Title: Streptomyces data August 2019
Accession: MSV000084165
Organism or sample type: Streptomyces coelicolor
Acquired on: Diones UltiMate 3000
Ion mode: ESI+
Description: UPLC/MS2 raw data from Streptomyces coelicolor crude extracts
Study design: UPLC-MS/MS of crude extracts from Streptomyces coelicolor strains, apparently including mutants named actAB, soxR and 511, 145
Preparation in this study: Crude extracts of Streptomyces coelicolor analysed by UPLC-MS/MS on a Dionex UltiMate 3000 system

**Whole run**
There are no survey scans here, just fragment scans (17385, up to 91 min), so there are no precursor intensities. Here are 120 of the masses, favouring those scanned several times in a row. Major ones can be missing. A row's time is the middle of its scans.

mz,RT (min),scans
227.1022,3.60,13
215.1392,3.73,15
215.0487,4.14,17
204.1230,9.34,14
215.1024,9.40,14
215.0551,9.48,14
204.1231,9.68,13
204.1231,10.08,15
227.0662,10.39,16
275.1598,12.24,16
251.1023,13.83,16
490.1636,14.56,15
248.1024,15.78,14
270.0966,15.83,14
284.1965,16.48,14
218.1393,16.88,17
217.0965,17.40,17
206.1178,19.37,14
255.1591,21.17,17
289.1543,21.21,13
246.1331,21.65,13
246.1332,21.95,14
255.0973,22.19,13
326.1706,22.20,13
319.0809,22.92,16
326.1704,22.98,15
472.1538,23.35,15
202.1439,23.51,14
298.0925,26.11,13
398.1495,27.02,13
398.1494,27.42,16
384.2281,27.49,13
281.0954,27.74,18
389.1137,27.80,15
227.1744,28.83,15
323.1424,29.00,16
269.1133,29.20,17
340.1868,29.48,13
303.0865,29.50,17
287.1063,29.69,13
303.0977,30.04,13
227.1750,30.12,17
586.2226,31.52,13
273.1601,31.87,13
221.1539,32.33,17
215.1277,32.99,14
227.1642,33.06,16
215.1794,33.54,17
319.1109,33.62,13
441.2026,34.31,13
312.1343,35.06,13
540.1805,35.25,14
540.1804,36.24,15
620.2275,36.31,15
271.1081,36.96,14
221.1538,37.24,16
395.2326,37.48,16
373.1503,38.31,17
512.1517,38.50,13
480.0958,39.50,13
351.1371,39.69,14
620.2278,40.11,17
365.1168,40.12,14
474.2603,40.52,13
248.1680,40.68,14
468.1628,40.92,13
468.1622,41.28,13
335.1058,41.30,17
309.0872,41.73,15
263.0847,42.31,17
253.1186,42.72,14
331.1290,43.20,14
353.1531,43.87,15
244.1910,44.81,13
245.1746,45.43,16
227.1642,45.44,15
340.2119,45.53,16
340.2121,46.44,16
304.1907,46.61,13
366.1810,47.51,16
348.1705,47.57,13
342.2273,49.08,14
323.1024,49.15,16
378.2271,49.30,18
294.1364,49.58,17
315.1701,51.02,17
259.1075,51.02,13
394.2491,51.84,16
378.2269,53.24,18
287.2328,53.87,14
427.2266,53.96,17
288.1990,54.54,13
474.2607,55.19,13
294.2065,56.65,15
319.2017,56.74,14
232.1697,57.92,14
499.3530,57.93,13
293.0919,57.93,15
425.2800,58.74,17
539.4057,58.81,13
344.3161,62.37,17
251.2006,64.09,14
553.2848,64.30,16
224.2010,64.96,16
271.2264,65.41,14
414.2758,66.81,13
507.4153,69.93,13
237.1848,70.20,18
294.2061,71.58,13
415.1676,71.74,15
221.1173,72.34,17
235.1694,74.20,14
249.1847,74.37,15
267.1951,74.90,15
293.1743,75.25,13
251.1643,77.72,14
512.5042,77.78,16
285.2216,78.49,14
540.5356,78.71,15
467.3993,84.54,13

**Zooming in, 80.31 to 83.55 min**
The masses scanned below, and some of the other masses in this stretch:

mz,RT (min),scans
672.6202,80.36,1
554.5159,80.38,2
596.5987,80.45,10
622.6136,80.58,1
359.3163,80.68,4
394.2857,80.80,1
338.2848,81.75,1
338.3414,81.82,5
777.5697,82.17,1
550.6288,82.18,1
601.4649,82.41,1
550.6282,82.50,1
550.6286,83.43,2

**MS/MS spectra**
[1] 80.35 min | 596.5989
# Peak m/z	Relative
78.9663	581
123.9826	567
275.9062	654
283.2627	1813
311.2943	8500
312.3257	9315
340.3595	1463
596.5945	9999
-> Ion formula C38H78NO3+; adduct and structure open. Likely class: Fatty Acyls.
Assigned peaks:
596.5945 C38H78NO3+ precursor
340.3595 C22H46NO+
312.3257 C20H42NO+
311.2943 C20H39O2+
283.2627 C18H35O2+

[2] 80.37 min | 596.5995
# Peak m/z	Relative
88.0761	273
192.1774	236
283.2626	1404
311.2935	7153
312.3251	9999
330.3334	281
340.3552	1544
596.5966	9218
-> Ion formula C38H78NO3+; adduct and structure open.
Assigned peaks:
596.5966 C38H78NO3+ precursor
340.3552 C22H46NO+
312.3251 C20H42NO+
311.2935 C20H39O2+
283.2626 C18H35O2+

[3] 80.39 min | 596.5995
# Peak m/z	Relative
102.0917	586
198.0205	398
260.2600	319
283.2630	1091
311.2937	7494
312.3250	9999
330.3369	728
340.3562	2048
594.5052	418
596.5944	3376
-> Ion formula C38H78NO3+; adduct and structure open. Likely class: Fatty Acyls.
Assigned peaks:
596.5944 C38H78NO3+ precursor
340.3562 C22H46NO+
330.3369 C20H44NO2+
312.3250 C20H42NO+
311.2937 C20H39O2+
283.2630 C18H35O2+

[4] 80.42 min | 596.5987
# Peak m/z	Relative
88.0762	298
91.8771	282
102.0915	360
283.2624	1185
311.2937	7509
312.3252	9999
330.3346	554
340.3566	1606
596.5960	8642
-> Ion formula C38H78NO3+; adduct and structure open. Likely class: Fatty Acyls.
Assigned peaks:
596.5960 C38H78NO3+ precursor
340.3566 C22H46NO+
330.3346 C20H44NO2+
312.3252 C20H42NO+
311.2937 C20H39O2+
283.2624 C18H35O2+

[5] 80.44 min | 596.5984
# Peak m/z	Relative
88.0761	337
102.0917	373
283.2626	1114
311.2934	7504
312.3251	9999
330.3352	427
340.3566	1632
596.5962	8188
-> Ion formula C38H78NO3+; adduct and structure open. Likely class: Fatty Acyls.
Assigned peaks:
596.5962 C38H78NO3+ precursor
340.3566 C22H46NO+
330.3352 C20H44NO2+
312.3251 C20H42NO+
311.2934 C20H39O2+
283.2626 C18H35O2+

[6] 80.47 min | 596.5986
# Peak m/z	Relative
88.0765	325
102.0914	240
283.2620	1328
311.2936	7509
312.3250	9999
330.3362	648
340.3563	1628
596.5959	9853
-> Ion formula C38H78NO3+; adduct and structure open. Likely class: Fatty Acyls.
Assigned peaks:
596.5959 C38H78NO3+ precursor
340.3563 C22H46NO+
330.3362 C20H44NO2+
312.3250 C20H42NO+
311.2936 C20H39O2+
283.2620 C18H35O2+

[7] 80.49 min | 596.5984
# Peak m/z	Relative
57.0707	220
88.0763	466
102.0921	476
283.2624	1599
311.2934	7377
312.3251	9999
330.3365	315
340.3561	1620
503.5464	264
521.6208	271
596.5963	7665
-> Ion formula C38H78NO3+; adduct and structure open.
Assigned peaks:
596.5963 C38H78NO3+ precursor
340.3561 C22H46NO+
312.3251 C20H42NO+
311.2934 C20H39O2+
283.2624 C18H35O2+

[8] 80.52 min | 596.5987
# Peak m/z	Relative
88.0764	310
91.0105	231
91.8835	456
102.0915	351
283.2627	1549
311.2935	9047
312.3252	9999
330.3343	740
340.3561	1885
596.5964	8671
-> Ion formula C38H78NO3+; adduct and structure open.
Assigned peaks:
596.5964 C38H78NO3+ precursor
340.3561 C22H46NO+
330.3343 C20H44NO2+
312.3252 C20H42NO+
311.2935 C20H39O2+
283.2627 C18H35O2+

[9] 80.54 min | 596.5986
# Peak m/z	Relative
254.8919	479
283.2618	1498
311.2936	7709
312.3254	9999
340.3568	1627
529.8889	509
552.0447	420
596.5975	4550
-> Ion formula C38H78NO3+; adduct and structure open. Likely class: Fatty Acyls.
Assigned peaks:
596.5975 C38H78NO3+ precursor
340.3568 C22H46NO+
312.3254 C20H42NO+
311.2936 C20H39O2+
283.2618 C18H35O2+

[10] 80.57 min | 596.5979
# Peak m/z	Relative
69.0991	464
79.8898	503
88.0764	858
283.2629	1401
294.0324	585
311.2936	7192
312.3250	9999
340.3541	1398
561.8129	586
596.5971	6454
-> Ion formula C38H78NO3+; adduct and structure open. Likely class: Fatty Acyls.
Assigned peaks:
596.5971 C38H78NO3+ precursor
340.3541 C22H46NO+
312.3250 C20H42NO+
311.2936 C20H39O2+
283.2629 C18H35O2+

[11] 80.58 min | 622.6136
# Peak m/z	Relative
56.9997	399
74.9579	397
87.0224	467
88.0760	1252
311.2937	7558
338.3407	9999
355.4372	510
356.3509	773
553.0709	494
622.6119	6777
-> Ion formula C40H80NO3+; adduct and structure open. Likely class: Fatty Acyls.
Assigned peaks:
622.6119 C40H80NO3+ precursor
356.3509 C22H46NO2+
338.3407 C22H44NO+
311.2937 C20H39O2+
88.0760 C4H10NO+

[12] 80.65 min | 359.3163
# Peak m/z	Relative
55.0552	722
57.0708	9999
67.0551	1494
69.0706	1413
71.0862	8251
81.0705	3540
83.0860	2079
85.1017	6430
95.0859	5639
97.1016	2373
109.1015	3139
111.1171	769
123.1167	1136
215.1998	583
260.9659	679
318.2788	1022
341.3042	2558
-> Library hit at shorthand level: MG 18:0 | C21H42O4 | [M+H]+.
Assigned peaks:
341.3042 C21H41O3+ (H2O lost)
123.1167 C9H15+
111.1171 C8H15+
109.1015 C8H13+
97.1016 C7H13+
95.0859 C7H11+
85.1017 C6H13+
83.0860 C6H11+
81.0705 C6H9+
71.0862 C5H11+
69.0706 C5H9+
67.0551 C5H7+
57.0708 C4H9+
55.0552 C4H7+

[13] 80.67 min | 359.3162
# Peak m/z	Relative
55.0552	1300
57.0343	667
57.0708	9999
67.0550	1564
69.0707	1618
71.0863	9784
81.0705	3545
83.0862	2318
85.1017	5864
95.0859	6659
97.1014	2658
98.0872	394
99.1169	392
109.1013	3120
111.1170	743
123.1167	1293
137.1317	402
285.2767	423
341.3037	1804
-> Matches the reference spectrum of MG 18:0: C21H42O4, ion [M+H]+.
Assigned peaks:
341.3037 C21H41O3+ (H2O lost)
137.1317 C10H17+
123.1167 C9H15+
111.1170 C8H15+
109.1013 C8H13+
99.1169 C7H15+
97.1014 C7H13+
95.0859 C7H11+
85.1017 C6H13+
83.0862 C6H11+
81.0705 C6H9+
71.0863 C5H11+
69.0707 C5H9+
67.0550 C5H7+
57.0708 C4H9+
57.0343 C3H5O+
55.0552 C4H7+

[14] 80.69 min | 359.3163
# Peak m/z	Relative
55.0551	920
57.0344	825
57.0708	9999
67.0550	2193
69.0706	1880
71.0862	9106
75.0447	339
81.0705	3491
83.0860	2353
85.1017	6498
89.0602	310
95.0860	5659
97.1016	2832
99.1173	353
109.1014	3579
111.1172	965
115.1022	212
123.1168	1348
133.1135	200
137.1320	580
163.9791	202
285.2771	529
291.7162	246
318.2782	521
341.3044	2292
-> Lipid MG 18:0 (C21H42O4, [M+H]+), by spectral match.
Assigned peaks:
341.3044 C21H41O3+ (H2O lost)
137.1320 C10H17+
123.1168 C9H15+
111.1172 C8H15+
109.1014 C8H13+
99.1173 C7H15+
97.1016 C7H13+
95.0860 C7H11+
85.1017 C6H13+
83.0860 C6H11+
81.0705 C6H9+
75.0447 C3H7O2+
71.0862 C5H11+
69.0706 C5H9+
67.0550 C5H7+
57.0708 C4H9+
57.0344 C3H5O+
55.0551 C4H7+

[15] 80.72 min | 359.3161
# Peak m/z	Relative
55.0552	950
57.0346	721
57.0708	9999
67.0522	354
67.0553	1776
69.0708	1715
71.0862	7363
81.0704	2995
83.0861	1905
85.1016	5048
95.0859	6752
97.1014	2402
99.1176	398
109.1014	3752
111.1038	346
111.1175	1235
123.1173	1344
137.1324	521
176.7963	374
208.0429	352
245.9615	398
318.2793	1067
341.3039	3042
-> MG 18:0, C21H42O4, [M+H]+ (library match).
Assigned peaks:
341.3039 C21H41O3+ (H2O lost)
137.1324 C10H17+
123.1173 C9H15+
111.1175 C8H15+
109.1014 C8H13+
99.1176 C7H15+
97.1014 C7H13+
95.0859 C7H11+
85.1016 C6H13+
83.0861 C6H11+
81.0704 C6H9+
71.0862 C5H11+
69.0708 C5H9+
67.0553 C5H7+
57.0708 C4H9+
57.0346 C3H5O+
55.0552 C4H7+

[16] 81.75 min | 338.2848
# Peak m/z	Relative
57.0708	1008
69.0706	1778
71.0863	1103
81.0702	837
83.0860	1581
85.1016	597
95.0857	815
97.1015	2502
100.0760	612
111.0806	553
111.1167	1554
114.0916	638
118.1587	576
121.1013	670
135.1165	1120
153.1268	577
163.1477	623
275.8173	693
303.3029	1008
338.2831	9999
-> Candidate ion formulas, none certain: C24H36N+ 0.82. Assuming C24H36N+: assigned ions: 163.1477 C12H19+, 135.1165 C10H15+, 121.1013 C9H13+, 111.1167 C8H15+, 97.1015 C7H13+, 95.0857 C7H11+, 85.1016 C6H13+, 83.0860 C6H11+, 81.0702 C6H9+, 71.0863 C5H11+, 69.0706 C5H9+, 57.0708 C4H9+.

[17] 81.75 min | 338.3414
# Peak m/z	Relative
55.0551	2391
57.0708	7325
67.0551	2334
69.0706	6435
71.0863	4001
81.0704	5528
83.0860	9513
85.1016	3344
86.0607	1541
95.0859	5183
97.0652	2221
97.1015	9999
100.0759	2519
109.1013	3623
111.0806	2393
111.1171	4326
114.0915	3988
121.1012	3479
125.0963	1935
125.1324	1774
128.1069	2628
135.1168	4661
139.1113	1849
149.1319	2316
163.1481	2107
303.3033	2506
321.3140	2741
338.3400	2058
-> C22H44NO+; most likely C22H43NO as [M+H]+. No structure assigned. Likely class: Fatty Acyls.
Assigned peaks:
338.3400 C22H44NO+ precursor
321.3140 C22H41O+ (NH3 lost)
303.3033 C22H39+ (H2O + NH3 lost)
163.1481 C12H19+
149.1319 C11H17+
139.1113 C9H15O+ (C13H29N lost)
135.1168 C10H15+
128.1069 C7H14NO+
125.1324 C9H17+
125.0963 C8H13O+
121.1012 C9H13+
114.0915 C6H12NO+
111.1171 C8H15+
111.0806 C7H11O+
109.1013 C8H13+
100.0759 C5H10NO+
97.1015 C7H13+
97.0652 C6H9O+
95.0859 C7H11+
86.0607 C4H8NO+
85.1016 C6H13+
83.0860 C6H11+
81.0704 C6H9+
71.0863 C5H11+
69.0706 C5H9+
67.0551 C5H7+
57.0708 C4H9+
55.0551 C4H7+

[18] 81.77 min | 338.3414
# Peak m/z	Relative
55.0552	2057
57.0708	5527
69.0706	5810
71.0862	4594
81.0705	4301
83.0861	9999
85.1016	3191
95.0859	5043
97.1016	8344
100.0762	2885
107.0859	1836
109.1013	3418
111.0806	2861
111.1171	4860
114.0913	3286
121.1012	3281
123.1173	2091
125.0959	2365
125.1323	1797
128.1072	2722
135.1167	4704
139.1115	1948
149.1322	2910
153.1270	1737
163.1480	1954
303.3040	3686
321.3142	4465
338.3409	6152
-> C22H44NO+; most likely C22H43NO as [M+H]+. No structure assigned.
Assigned peaks:
338.3409 C22H44NO+ precursor
321.3142 C22H41O+ (NH3 lost)
303.3040 C22H39+ (H2O + NH3 lost)
163.1480 C12H19+
153.1270 C10H17O+ (C12H27N lost)
149.1322 C11H17+
139.1115 C9H15O+ (C13H29N lost)
135.1167 C10H15+
128.1072 C7H14NO+
125.1323 C9H17+
125.0959 C8H13O+
123.1173 C9H15+
121.1012 C9H13+
114.0913 C6H12NO+
111.1171 C8H15+
111.0806 C7H11O+
109.1013 C8H13+
107.0859 C8H11+
100.0762 C5H10NO+
97.1016 C7H13+
95.0859 C7H11+
85.1016 C6H13+
83.0861 C6H11+
81.0705 C6H9+
71.0862 C5H11+
69.0706 C5H9+
57.0708 C4H9+
55.0552 C4H7+

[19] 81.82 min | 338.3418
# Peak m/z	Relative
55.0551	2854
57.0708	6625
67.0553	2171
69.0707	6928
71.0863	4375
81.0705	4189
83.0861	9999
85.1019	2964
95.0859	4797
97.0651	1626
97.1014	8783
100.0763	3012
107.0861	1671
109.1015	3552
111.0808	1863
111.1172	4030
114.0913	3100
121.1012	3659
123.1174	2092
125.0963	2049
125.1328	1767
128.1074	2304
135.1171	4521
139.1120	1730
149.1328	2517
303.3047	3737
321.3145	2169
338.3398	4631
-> C22H44NO+; most likely C22H43NO as [M+H]+. No structure assigned. Likely class: Fatty Acyls.
Assigned peaks:
338.3398 C22H44NO+ precursor
321.3145 C22H41O+ (NH3 lost)
303.3047 C22H39+ (H2O + NH3 lost)
149.1328 C11H17+
139.1120 C9H15O+ (C13H29N lost)
135.1171 C10H15+
128.1074 C7H14NO+
125.1328 C9H17+
125.0963 C8H13O+
123.1174 C9H15+
121.1012 C9H13+
114.0913 C6H12NO+
111.1172 C8H15+
111.0808 C7H11O+
109.1015 C8H13+
107.0861 C8H11+
100.0763 C5H10NO+
97.1014 C7H13+
97.0651 C6H9O+
95.0859 C7H11+
85.1019 C6H13+
83.0861 C6H11+
81.0705 C6H9+
71.0863 C5H11+
69.0707 C5H9+
67.0553 C5H7+
57.0708 C4H9+
55.0551 C4H7+

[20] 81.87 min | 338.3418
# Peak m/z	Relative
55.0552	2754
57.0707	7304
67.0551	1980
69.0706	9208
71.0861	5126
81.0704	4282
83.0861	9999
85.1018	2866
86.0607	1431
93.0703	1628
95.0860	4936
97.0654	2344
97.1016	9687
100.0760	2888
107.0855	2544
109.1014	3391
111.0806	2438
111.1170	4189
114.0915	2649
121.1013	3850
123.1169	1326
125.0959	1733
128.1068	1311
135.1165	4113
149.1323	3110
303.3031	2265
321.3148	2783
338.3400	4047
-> C22H44NO+; most likely C22H43NO as [M+H]+. No structure assigned. Likely class: Fatty Acyls.
Assigned peaks:
338.3400 C22H44NO+ precursor
321.3148 C22H41O+ (NH3 lost)
303.3031 C22H39+ (H2O + NH3 lost)
149.1323 C11H17+
135.1165 C10H15+
128.1068 C7H14NO+
125.0959 C8H13O+
123.1169 C9H15+
121.1013 C9H13+
114.0915 C6H12NO+
111.1170 C8H15+
111.0806 C7H11O+
109.1014 C8H13+
107.0855 C8H11+
100.0760 C5H10NO+
97.1016 C7H13+
97.0654 C6H9O+
95.0860 C7H11+
93.0703 C7H9+
86.0607 C4H8NO+
85.1018 C6H13+
83.0861 C6H11+
81.0704 C6H9+
71.0861 C5H11+
69.0706 C5H9+
67.0551 C5H7+
57.0707 C4H9+
55.0552 C4H7+

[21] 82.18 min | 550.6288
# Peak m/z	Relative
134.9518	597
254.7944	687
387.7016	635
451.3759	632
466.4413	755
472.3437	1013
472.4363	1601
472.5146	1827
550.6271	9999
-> Best ion formula, uncertain: C38H80N+.

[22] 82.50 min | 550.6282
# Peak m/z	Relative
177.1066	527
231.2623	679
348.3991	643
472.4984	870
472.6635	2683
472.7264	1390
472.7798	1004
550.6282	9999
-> Best ion formula, uncertain: C38H80N+.

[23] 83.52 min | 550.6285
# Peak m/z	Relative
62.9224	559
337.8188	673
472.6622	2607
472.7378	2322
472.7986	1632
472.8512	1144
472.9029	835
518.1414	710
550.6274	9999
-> Best ion formula, uncertain: C38H80N+.

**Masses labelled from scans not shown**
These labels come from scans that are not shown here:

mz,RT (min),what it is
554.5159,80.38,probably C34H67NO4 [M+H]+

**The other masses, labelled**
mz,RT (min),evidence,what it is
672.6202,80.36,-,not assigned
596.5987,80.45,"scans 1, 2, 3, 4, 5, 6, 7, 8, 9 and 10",C38H78NO3+
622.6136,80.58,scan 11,C40H80NO3+
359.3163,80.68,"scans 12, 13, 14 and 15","putatively MG 18:0, C21H42O4 [M+H]+"
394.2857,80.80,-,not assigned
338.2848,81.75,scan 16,not assigned
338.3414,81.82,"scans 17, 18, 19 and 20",probably C22H43NO [M+H]+
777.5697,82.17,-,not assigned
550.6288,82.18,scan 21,tentatively C38H80N+
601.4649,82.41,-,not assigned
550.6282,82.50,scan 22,tentatively C38H80N+
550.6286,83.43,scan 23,tentatively C38H80N+